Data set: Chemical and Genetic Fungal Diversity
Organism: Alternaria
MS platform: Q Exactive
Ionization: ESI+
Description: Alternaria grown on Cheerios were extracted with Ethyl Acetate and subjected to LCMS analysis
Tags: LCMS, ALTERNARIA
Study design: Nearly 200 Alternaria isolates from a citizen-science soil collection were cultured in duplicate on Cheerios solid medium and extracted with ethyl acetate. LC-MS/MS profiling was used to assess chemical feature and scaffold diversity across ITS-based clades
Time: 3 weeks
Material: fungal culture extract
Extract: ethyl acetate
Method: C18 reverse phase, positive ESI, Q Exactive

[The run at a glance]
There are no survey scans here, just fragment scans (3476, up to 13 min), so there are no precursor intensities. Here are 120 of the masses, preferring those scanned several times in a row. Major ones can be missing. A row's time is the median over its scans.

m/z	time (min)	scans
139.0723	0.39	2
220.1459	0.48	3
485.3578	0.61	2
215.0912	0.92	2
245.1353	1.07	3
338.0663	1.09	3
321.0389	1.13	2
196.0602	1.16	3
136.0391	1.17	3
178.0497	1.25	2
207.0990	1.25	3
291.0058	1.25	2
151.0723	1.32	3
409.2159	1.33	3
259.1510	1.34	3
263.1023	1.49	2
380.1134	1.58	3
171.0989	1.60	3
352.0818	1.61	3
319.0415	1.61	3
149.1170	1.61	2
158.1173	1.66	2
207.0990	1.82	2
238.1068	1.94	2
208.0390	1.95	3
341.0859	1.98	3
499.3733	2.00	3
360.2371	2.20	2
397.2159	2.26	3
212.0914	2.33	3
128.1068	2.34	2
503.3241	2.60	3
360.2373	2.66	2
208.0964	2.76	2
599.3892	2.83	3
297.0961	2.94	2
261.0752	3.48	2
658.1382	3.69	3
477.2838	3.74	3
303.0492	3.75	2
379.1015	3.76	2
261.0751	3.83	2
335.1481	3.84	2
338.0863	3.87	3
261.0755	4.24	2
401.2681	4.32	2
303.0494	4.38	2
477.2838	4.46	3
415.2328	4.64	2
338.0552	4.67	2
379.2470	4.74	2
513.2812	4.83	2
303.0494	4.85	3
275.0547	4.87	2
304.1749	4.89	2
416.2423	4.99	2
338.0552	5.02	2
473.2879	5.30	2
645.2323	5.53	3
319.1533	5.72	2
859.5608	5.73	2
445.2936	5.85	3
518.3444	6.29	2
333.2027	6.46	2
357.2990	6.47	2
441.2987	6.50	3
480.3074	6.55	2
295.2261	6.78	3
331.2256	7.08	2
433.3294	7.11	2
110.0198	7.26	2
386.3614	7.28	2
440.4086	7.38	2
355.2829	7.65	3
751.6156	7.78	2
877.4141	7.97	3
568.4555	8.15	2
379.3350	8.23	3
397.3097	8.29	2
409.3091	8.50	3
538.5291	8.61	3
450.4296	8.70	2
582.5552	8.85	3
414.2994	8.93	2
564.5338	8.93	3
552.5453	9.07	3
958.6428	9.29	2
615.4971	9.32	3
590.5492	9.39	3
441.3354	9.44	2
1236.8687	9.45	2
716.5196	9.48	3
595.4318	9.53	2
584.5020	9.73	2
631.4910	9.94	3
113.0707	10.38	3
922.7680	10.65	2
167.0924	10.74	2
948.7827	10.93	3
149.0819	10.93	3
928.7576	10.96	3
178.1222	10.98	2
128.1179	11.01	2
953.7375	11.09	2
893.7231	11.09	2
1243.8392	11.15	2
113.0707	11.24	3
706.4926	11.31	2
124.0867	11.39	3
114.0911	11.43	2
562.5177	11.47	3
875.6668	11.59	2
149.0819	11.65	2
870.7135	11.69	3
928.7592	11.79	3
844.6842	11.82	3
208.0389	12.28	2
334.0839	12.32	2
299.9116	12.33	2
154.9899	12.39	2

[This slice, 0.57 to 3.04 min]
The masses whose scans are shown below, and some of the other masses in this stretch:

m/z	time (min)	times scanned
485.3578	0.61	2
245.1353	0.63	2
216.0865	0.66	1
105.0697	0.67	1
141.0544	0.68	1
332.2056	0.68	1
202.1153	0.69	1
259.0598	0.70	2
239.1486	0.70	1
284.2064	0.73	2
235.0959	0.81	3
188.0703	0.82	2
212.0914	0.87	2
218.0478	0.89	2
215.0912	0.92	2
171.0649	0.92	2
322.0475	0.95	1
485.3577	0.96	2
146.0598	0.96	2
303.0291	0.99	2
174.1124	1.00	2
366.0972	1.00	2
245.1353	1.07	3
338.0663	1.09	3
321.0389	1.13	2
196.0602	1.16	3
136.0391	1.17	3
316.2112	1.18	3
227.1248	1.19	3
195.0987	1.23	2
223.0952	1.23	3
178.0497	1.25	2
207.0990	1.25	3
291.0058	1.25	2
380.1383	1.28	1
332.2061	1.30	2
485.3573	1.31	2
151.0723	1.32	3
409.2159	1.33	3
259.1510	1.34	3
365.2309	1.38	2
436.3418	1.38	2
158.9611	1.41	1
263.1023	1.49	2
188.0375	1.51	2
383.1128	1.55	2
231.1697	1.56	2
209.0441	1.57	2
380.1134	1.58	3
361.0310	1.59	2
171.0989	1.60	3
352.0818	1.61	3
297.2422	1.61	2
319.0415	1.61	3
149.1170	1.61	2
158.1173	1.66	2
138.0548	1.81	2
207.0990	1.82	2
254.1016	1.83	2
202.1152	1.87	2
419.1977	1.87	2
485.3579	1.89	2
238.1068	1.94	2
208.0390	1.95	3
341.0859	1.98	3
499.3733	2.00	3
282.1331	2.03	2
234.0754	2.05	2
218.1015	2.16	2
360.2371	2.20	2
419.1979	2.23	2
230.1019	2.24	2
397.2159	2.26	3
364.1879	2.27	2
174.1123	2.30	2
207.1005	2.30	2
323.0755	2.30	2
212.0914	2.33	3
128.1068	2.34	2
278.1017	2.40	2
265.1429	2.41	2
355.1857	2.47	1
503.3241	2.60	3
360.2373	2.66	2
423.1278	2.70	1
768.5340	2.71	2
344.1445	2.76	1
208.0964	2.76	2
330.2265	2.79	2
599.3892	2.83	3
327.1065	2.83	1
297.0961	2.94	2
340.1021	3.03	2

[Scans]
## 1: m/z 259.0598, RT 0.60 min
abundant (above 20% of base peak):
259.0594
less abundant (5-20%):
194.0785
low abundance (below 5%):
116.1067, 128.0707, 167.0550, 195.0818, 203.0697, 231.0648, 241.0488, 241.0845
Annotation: C14H11O5+; most likely C14H10O5 as [M+H]+. No structure assigned.

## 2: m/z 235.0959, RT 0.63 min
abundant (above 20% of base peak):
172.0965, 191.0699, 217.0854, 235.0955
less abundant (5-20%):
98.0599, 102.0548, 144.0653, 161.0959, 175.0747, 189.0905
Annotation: C13H15O4+; most likely C13H14O4 as [M+H]+. No structure assigned.

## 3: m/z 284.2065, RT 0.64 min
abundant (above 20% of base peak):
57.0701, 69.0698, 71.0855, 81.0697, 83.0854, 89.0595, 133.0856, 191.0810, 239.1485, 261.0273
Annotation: C12H30NO6+; most likely C12H26O6 as [M+NH4]+. No structure assigned. Confidence 0.80.
Peak formulas, by exact mass:
- 239.1485 C10H23O6+ loss of C2H7N
- 133.0856 C6H13O3+
- 89.0595 C4H9O2+
- 83.0854 C6H11+
- 81.0697 C6H9+
- 71.0855 C5H11+
- 69.0698 C5H9+
- 57.0701 C4H9+

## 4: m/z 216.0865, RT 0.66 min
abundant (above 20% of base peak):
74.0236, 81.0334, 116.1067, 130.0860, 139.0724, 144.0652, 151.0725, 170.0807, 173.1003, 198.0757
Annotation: C9H14NO5+; most likely C9H13NO5 as [M+H]+. No structure assigned. Confidence 0.85.
Peak formulas, by exact mass:
- 198.0757 C9H12NO4+ loss of H2O
- 170.0807 C8H12NO3+ loss of CH2O2
- 144.0652 C6H10NO3+ loss of C3H4O2
- 130.0860 C6H12NO2+ loss of C3H2O3
- 116.1067 C6H14NO+ loss of C3O4
- 81.0334 C5H5O+
- 74.0236 C2H4NO2+

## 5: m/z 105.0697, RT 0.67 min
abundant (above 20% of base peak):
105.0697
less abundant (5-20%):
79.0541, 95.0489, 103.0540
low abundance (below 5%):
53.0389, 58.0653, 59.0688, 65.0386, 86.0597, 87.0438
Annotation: The ion is C8H9+.

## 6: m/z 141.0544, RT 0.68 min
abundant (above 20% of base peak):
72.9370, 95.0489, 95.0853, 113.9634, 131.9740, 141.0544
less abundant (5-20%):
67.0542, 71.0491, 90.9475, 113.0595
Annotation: Mass differences fit CO to 113.0595, CH2O2 to 95.0489, C2H2O3 to 67.0542. Fragments with one fitting formula: 113.0595 C6H9O2+, 95.0489 C6H7O+, 71.0491 C4H7O+, 67.0542 C5H7+. No confident formula. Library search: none.

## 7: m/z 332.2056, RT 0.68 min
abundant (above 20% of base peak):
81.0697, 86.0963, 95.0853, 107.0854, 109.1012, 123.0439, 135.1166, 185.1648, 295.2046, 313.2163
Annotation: Ion formula probably C16H30NO6+. This scan alone may not settle the call. Confidence 0.79.
Peak formulas, by exact mass:
- 135.1166 C10H15+
- 123.0439 C7H7O2+
- 109.1012 C8H13+
- 107.0854 C8H11+
- 95.0853 C7H11+
- 86.0963 C5H12N+
- 81.0697 C6H9+

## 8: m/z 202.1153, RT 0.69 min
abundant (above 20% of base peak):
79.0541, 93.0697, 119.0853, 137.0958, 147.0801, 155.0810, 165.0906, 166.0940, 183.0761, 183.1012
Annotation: C10H17O4+; most likely C10H16O4 as [M+H]+. No structure assigned. The selected precursor is its M+1 isotope peak. Confidence 0.81.

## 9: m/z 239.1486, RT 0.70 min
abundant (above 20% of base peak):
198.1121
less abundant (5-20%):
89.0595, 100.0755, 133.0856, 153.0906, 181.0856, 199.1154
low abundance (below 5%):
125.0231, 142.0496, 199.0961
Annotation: Ion formula probably C10H23O6+. Much of the strong signal is not assigned to this ion.

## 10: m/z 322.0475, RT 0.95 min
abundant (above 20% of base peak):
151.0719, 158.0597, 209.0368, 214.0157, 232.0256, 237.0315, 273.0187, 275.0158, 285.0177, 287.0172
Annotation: No confident formula. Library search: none.

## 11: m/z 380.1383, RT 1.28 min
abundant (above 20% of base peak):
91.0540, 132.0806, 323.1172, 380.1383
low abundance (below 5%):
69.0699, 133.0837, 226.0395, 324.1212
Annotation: [M+H]+ of C24H17N3O2, probably Benzomalvin B, CN1C(=O)c2ccccc2-n2c(nc3ccccc3c2=O)C1=Cc1ccccc1. Confidence 0.72. Class: Pyrimidodiazepines.
Peak formulas, by exact mass:
- 380.1383 C24H18N3O2+ precursor
- 323.1172 C22H15N2O+ loss of C2H3NO
- 132.0806 C9H10N+
- 91.0540 C7H7+ benzyl/tropylium
Chance of each structure for C24H17N3O2 [M+H]+:
- 0.72 Benzomalvin B, CN1C(=O)c2ccccc2-n2c(nc3ccccc3c2=O)C1=Cc1ccccc1
- 0.28 none of these

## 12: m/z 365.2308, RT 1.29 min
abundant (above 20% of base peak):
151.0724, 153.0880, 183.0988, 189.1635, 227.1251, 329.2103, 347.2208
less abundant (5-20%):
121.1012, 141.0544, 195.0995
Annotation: C21H33O5+; most likely C21H32O5 as [M+H]+. No structure assigned. Confidence 0.94.
Peak formulas, by exact mass:
- 347.2208 C21H31O4+ loss of H2O
- 329.2103 C21H29O3+ loss of 2 H2O
- 189.1635 C14H21+
- 141.0544 C7H9O3+
- 121.1012 C9H13+

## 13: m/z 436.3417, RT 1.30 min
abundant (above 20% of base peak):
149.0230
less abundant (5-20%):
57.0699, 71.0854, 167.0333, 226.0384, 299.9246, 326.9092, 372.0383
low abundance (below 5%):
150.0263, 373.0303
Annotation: C26H46NO4+; most likely C26H42O4 as [M+NH4]+. No structure assigned. Confidence 0.89. Class: Benzene and substituted derivatives.
Peak formulas, by exact mass:
- 167.0333 C8H7O4+
- 149.0230 C8H5O3+
- 71.0854 C5H11+
- 57.0699 C4H9+
Chance of each structure for C26H42O4 [M+NH4]+:
- 0.11 Dinonyl phthalate, CCCCCCCCCOC(=O)c1ccccc1C(=O)OCCCCCCCCC
- 0.05 Octyl decyl phthalate, CCCCCCCCCCOC(=O)c1ccccc1C(=O)OCCCCCCCC
- 0.04 1-O-heptyl 2-O-undecyl benzene-1,2-dicarboxylate, CCCCCCCCCCCOC(=O)c1ccccc1C(=O)OCCCCCCC
- 0.03 bis(2-ethylheptyl) benzene-1,2-dicarboxylate, CCCCCC(CC)COC(=O)c1ccccc1C(=O)OCC(CC)CCCCC
- 0.77 none of these

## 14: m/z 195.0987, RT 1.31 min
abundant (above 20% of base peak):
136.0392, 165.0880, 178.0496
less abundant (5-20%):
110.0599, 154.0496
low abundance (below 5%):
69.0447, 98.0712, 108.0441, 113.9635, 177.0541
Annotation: Ion formula probably C9H16NaO3+. This scan alone may not settle the call. Much of the strong signal is not assigned to this ion.

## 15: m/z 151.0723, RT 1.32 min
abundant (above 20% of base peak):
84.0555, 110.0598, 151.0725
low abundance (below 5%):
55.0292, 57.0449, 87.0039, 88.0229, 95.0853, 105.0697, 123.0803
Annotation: Ion formula probably C7H12NaO2+. This ion alone may not settle the call.

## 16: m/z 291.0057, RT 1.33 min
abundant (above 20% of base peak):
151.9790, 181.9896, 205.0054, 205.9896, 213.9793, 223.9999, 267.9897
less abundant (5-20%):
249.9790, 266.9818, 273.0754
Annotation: Reads as iron adduct ion (FeC11H11N2O4+). Confidence 0.90.

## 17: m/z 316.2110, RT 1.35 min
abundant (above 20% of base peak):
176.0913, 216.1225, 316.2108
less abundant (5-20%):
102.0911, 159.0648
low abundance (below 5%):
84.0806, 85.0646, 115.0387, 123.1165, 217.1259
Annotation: [M+H]+ of C16H29NO5; best candidate, uncertain: COC(=O)CCC(=O)OCCN1C(C)(C)CC(O)CC1(C)C. Confidence 0.66.
Peak formulas, by exact mass:
- 316.2108 C16H30NO5+ precursor
- 216.1225 C10H18NO4+
- 176.0913 C7H14NO4+
- 159.0648 C7H11O4+
- 123.1165 C9H15+
- 115.0387 C5H7O3+
- 102.0911 C5H12NO+
- 85.0646 C5H9O+
Chance of each structure for C16H29NO5 [M+H]+:
- 0.66 COC(=O)CCC(=O)OCCN1C(C)(C)CC(O)CC1(C)C
- 0.06 C=C(CC(=O)OC)OOCCN1C(C)(C)CC(O)CC1(C)C
- 0.03 COC(=O)CCC(=O)OCCN1C(C)(C)CCC(O)C1(C)C
- 0.25 none of these

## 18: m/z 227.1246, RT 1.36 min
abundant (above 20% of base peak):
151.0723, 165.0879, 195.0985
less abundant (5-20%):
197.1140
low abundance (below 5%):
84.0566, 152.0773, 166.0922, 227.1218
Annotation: Mass differences fit CH4O to 195.0985. Ranked ion formulas (unconfirmed): C10H20NaO4+ 0.15. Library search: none.

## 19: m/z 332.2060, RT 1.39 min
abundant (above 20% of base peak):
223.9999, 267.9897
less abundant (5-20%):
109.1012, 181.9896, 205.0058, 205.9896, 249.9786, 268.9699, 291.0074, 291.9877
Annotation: Ion formula probably C16H30NO6+. This scan alone may not settle the call. Much of the strong signal is not assigned to this ion.

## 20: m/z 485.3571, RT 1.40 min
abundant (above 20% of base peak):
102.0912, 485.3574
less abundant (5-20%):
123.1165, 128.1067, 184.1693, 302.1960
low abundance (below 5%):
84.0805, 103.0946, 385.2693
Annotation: [M+H]+ of C26H48N2O6, probably CC1(C)CC(OC(=O)CCC(=O)OC2CC(C)(C)N(CCO)C(C)(C)C2)CC(C)(C)N1CCO. Confidence 0.72. Class: Piperidines.
Peak formulas, by exact mass:
- 485.3574 C26H49N2O6+ precursor
- 302.1960 C15H28NO5+ from *OC(=O)CCC(=O)OC1CC(C)(C)N(CCO)C(C)(C)C1
- 184.1693 C11H22NO+ from *C1CC(C)(C)N(CCO)C(C)(C)C1
- 128.1067 C7H14NO+
- 123.1165 C9H15+
- 102.0912 C5H12NO+
Chance of each structure for C26H48N2O6 [M+H]+:
- 0.72 CC1(C)CC(OC(=O)CCC(=O)OC2CC(C)(C)N(CCO)C(C)(C)C2)CC(C)(C)N1CCO
- 0.04 CCON1C(C)(C)CC(OC(=O)CCC(=O)OC2CC(C)(C)N(OCC)C(C)(C)C2)CC1(C)C
- 0.24 none of these

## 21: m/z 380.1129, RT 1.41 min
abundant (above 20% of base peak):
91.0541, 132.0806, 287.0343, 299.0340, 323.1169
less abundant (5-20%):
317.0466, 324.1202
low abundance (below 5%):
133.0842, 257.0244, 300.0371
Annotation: Fragments with one fitting formula: 132.0806 C9H10N+, 91.0541 C7H7+. Ranked ion formulas (unconfirmed): C16H23NNaO6S+ 0.14. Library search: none.

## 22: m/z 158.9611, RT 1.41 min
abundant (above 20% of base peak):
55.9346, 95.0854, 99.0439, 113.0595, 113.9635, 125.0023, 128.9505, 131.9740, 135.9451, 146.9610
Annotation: Reads as iron adduct ion (FeC3H5NO3+). Confidence 0.96.

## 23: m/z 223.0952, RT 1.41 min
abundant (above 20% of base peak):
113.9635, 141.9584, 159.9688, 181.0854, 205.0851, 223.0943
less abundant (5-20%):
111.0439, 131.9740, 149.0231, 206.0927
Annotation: Mass differences fit H2O to 205.0851, C2H2O to 181.0854. Fragments with one fitting formula: 111.0439 C6H7O2+. No confident formula. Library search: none.

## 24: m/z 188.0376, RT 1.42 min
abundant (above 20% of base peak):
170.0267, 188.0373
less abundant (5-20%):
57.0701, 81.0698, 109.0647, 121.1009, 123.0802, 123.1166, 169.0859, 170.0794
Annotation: Mass differences fit H2O to 170.0267. Fragments with one fitting formula: 109.0647 C7H9O+, 81.0698 C6H9+, 57.0701 C4H9+. Ranked ion formulas (unconfirmed): C7H10NO3S+ 0.32. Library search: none.

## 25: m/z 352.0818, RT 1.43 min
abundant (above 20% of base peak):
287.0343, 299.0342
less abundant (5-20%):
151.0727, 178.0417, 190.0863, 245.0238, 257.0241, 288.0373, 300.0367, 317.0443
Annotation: [M+NH4]+ of C13H16Cl2N2O4; best candidate, uncertain: CC(=O)Nc1ccc(C(O)C(CO)NC(=O)C(Cl)Cl)cc1. Confidence 0.66. Class: Benzene and substituted derivatives.
Peak formulas, by exact mass:
- 317.0443 C13H15Cl2N2O3+ loss of H2O + NH3
- 299.0342 C13H13Cl2N2O2+ loss of 2 H2O + NH3
- 287.0343 C12H13Cl2N2O2+
- 257.0241 C11H11Cl2N2O+
- 245.0238 C10H11Cl2N2O+
- 190.0863 C11H12NO2+
- 178.0417 C10H9ClN+
Chance of each structure for C13H16Cl2N2O4 [M+NH4]+:
- 0.66 CC(=O)Nc1ccc(C(O)C(CO)NC(=O)C(Cl)Cl)cc1
- 0.03 CC(=O)Nc1cccc(C(O)C(CO)NC(=O)C(Cl)Cl)c1 (in silico)
- 0.31 none of these

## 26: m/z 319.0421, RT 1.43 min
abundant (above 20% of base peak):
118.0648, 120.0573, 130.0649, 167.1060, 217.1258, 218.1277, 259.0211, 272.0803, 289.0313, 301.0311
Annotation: Reads as metal adduct ion. Confidence 0.62.

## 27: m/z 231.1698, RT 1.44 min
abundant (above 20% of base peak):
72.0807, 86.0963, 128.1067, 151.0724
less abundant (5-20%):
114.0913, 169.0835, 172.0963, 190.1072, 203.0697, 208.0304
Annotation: C11H23N2O3+; most likely C11H22N2O3 as [M+H]+. No structure assigned. Confidence 0.78. Class: Carboxylic acids and derivatives. This scan alone may not settle the call.
Peak formulas, by exact mass:
- 172.0963 C8H14NO3+ loss of C3H9N
- 128.1067 C7H14NO+
- 114.0913 C6H12NO+
- 86.0963 C5H12N+
- 72.0807 C4H10N+

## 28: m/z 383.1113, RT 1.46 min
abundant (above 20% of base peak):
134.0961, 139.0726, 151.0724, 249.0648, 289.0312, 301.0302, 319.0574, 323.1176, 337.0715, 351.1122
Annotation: Ion formula probably C21H19O7+. This spectrum alone may not be enough to confirm it. Much of the strong signal is not assigned to this ion.

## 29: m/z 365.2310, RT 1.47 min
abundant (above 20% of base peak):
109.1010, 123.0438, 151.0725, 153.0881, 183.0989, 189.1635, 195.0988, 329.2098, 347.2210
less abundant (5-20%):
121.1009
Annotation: C21H33O5+; most likely C21H32O5 as [M+H]+. No structure assigned. Confidence 0.95.
Peak formulas, by exact mass:
- 347.2210 C21H31O4+ loss of H2O
- 329.2098 C21H29O3+ loss of 2 H2O
- 189.1635 C14H21+
- 123.0438 C7H7O2+
- 121.1009 C9H13+
- 109.1010 C8H13+

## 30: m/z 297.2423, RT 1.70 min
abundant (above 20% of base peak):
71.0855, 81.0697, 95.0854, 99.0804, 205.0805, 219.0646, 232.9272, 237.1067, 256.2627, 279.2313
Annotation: The ion is C18H33O3+. Confidence 0.98. Class: Fatty Acyls.
Peak formulas, by exact mass:
- 279.2313 C18H31O2+ loss of H2O
- 99.0804 C6H11O+
- 95.0854 C7H11+
- 81.0697 C6H9+
- 71.0855 C5H11+

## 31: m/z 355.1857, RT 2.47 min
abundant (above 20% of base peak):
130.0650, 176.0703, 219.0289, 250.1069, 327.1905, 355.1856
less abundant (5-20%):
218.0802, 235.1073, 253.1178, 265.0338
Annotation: Ion formula probably C17H27N2O6+. Confidence 0.59.
Peak formulas, by exact mass:
- 355.1856 C17H27N2O6+ precursor
- 327.1905 C16H27N2O5+ loss of CO
- 253.1178 C12H17N2O4+
- 250.1069 C13H16NO4+
- 235.1073 C12H15N2O3+
- 176.0703 C10H10NO2+
- 130.0650 C9H8N+

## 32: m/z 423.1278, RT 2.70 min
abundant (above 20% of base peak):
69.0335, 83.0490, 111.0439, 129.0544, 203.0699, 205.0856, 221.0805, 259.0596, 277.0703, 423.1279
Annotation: The ion is C20H23O10+. Confidence 0.98.
Peak formulas, by exact mass:
- 423.1279 C20H23O10+ precursor
- 277.0703 C14H13O6+
- 259.0596 C14H11O5+
- 221.0805 C12H13O4+
- 205.0856 C12H13O3+
- 203.0699 C12H11O3+
- 129.0544 C6H9O3+
- 111.0439 C6H7O2+
- 83.0490 C5H7O+
- 69.0335 C4H5O+

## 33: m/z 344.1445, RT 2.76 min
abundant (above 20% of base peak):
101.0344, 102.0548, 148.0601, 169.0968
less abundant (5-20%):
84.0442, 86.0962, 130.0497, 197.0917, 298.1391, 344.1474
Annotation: C14H22N3O7+; most likely C14H21N3O7 as [M+H]+. No structure assigned. Confidence 0.97. Class: Carboxylic acids and derivatives.
Peak formulas, by exact mass:
- 344.1474 C14H22N3O7+ precursor
- 298.1391 C13H20N3O5+ loss of CH2O2
- 197.0917 C9H13N2O3+
- 169.0968 C8H13N2O2+
- 148.0601 C5H10NO4+
- 130.0497 C5H8NO3+
- 102.0548 C4H8NO2+
- 101.0344 C3H5N2O2+
- 86.0962 C5H12N+
- 84.0442 C4H6NO+

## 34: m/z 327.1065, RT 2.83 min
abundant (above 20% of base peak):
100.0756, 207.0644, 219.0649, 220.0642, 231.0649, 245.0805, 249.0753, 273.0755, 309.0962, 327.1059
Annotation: C15H19O8+; most likely C15H18O8 as [M+H]+. No structure assigned. Confidence 0.99.
Peak formulas, by exact mass:
- 327.1059 C15H19O8+ precursor
- 309.0962 C15H17O7+ loss of H2O
- 273.0755 C15H13O5+ loss of 3 H2O
- 249.0753 C13H13O5+ loss of C2H6O3
- 245.0805 C14H13O4+
- 231.0649 C13H11O4+
- 219.0649 C12H11O4+
- 207.0644 C11H11O4+

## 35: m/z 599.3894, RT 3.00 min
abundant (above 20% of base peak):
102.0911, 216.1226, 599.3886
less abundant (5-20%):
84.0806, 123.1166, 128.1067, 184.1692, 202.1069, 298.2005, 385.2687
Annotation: Fragments with one fitting formula: 128.1067 C7H14NO+, 123.1166 C9H15+, 102.0911 C5H12NO+, 84.0806 C5H10N+. Ranked ion formulas (unconfirmed): C31H55N2O9+ 0.30. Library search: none.

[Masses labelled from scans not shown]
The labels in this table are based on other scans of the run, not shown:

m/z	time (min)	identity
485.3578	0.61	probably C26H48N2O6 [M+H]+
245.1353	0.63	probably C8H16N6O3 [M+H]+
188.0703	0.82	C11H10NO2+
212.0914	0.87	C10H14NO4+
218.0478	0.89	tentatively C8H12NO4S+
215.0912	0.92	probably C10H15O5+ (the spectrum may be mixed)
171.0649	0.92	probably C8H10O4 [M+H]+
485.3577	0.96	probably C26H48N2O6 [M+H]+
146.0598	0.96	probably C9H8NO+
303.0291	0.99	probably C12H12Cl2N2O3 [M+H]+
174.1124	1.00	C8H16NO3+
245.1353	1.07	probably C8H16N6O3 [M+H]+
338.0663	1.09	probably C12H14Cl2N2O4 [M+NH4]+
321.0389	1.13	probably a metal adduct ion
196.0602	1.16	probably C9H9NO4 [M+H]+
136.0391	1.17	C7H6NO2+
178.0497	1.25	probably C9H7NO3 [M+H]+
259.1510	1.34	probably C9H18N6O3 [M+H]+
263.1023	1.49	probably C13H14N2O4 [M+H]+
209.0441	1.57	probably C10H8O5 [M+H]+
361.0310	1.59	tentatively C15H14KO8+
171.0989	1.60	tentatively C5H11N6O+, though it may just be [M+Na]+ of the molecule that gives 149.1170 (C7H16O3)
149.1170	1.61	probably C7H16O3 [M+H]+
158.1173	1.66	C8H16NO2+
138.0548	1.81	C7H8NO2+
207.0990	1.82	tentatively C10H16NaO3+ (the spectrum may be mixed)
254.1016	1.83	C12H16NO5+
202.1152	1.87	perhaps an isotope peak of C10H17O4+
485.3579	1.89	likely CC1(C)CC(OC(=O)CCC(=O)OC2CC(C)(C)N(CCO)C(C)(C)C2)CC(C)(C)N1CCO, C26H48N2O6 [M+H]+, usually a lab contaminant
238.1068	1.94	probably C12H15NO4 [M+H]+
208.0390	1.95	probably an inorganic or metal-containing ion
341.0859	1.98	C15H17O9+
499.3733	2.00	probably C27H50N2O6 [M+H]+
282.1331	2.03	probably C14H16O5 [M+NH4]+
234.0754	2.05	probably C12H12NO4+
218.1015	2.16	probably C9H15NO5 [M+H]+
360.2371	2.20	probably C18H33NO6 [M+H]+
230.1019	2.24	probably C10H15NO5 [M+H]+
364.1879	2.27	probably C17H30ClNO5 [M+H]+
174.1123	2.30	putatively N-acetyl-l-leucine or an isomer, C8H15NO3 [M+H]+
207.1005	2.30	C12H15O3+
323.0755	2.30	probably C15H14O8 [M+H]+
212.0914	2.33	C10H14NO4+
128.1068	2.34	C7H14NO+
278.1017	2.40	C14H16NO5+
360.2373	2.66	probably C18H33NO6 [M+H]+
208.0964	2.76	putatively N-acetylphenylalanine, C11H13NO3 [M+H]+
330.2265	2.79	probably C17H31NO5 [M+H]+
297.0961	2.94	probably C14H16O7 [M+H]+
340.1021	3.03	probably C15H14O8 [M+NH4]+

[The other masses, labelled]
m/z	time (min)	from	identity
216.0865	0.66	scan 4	probably C9H13NO5 [M+H]+
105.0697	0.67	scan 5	probably C8H9+
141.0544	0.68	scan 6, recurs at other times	unknown (perhaps background, or a peak's tail)
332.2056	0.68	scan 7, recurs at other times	tentatively C16H30NO6+ (perhaps background, or a peak's tail)
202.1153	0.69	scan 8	perhaps an isotope peak of C10H17O4+
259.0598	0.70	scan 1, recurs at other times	probably C14H10O5 [M+H]+ (perhaps background, or a peak's tail)
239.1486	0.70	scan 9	tentatively C10H23O6+ (the spectrum may be mixed)
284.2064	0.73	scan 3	probably C12H26O6 [M+NH4]+
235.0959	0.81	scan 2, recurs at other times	probably C13H14O4 [M+H]+ (perhaps background, or a peak's tail)
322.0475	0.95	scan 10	unknown
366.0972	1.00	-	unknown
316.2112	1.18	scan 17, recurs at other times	tentatively COC(=O)CCC(=O)OCCN1C(C)(C)CC(O)CC1(C)C, C16H29NO5 [M+H]+, usually a lab contaminant (perhaps background, or a peak's tail)
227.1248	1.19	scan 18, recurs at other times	unknown (perhaps background, or a peak's tail)
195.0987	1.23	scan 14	tentatively C9H16NaO3+ (the spectrum may be mixed)
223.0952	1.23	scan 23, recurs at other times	unknown (perhaps background, or a peak's tail)
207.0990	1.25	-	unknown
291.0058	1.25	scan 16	probably an iron adduct ion
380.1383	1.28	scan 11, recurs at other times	likely Benzomalvin B, C24H17N3O2 [M+H]+ (perhaps background, or a peak's tail)
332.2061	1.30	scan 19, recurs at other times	tentatively C16H30NO6+ (the spectrum may be mixed) (perhaps background, or a peak's tail)
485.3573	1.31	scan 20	likely CC1(C)CC(OC(=O)CCC(=O)OC2CC(C)(C)N(CCO)C(C)(C)C2)CC(C)(C)N1CCO, C26H48N2O6 [M+H]+, usually a lab contaminant
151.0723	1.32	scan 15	tentatively C7H12NaO2+
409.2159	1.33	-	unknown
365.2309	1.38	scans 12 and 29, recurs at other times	probably C21H32O5 [M+H]+ (perhaps background, or a peak's tail)
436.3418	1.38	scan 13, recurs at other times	probably C26H42O4 [M+NH4]+ (perhaps background, or a peak's tail)
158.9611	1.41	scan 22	probably an iron adduct ion
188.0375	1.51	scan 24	unknown
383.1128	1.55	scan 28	tentatively C21H19O7+ (the spectrum may be mixed)
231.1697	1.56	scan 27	probably C11H22N2O3 [M+H]+
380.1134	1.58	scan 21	unknown
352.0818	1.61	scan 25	tentatively CC(=O)Nc1ccc(C(O)C(CO)NC(=O)C(Cl)Cl)cc1, C13H16Cl2N2O4 [M+NH4]+
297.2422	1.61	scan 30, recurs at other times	C18H33O3+ (perhaps background, or a peak's tail)
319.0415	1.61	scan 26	probably a metal adduct ion
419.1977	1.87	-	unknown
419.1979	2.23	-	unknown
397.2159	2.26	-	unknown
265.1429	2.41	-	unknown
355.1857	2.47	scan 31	tentatively C17H27N2O6+
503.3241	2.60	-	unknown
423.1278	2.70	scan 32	C20H23O10+
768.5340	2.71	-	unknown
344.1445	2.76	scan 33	probably C14H21N3O7 [M+H]+
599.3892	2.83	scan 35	unknown
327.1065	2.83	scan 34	probably C15H18O8 [M+H]+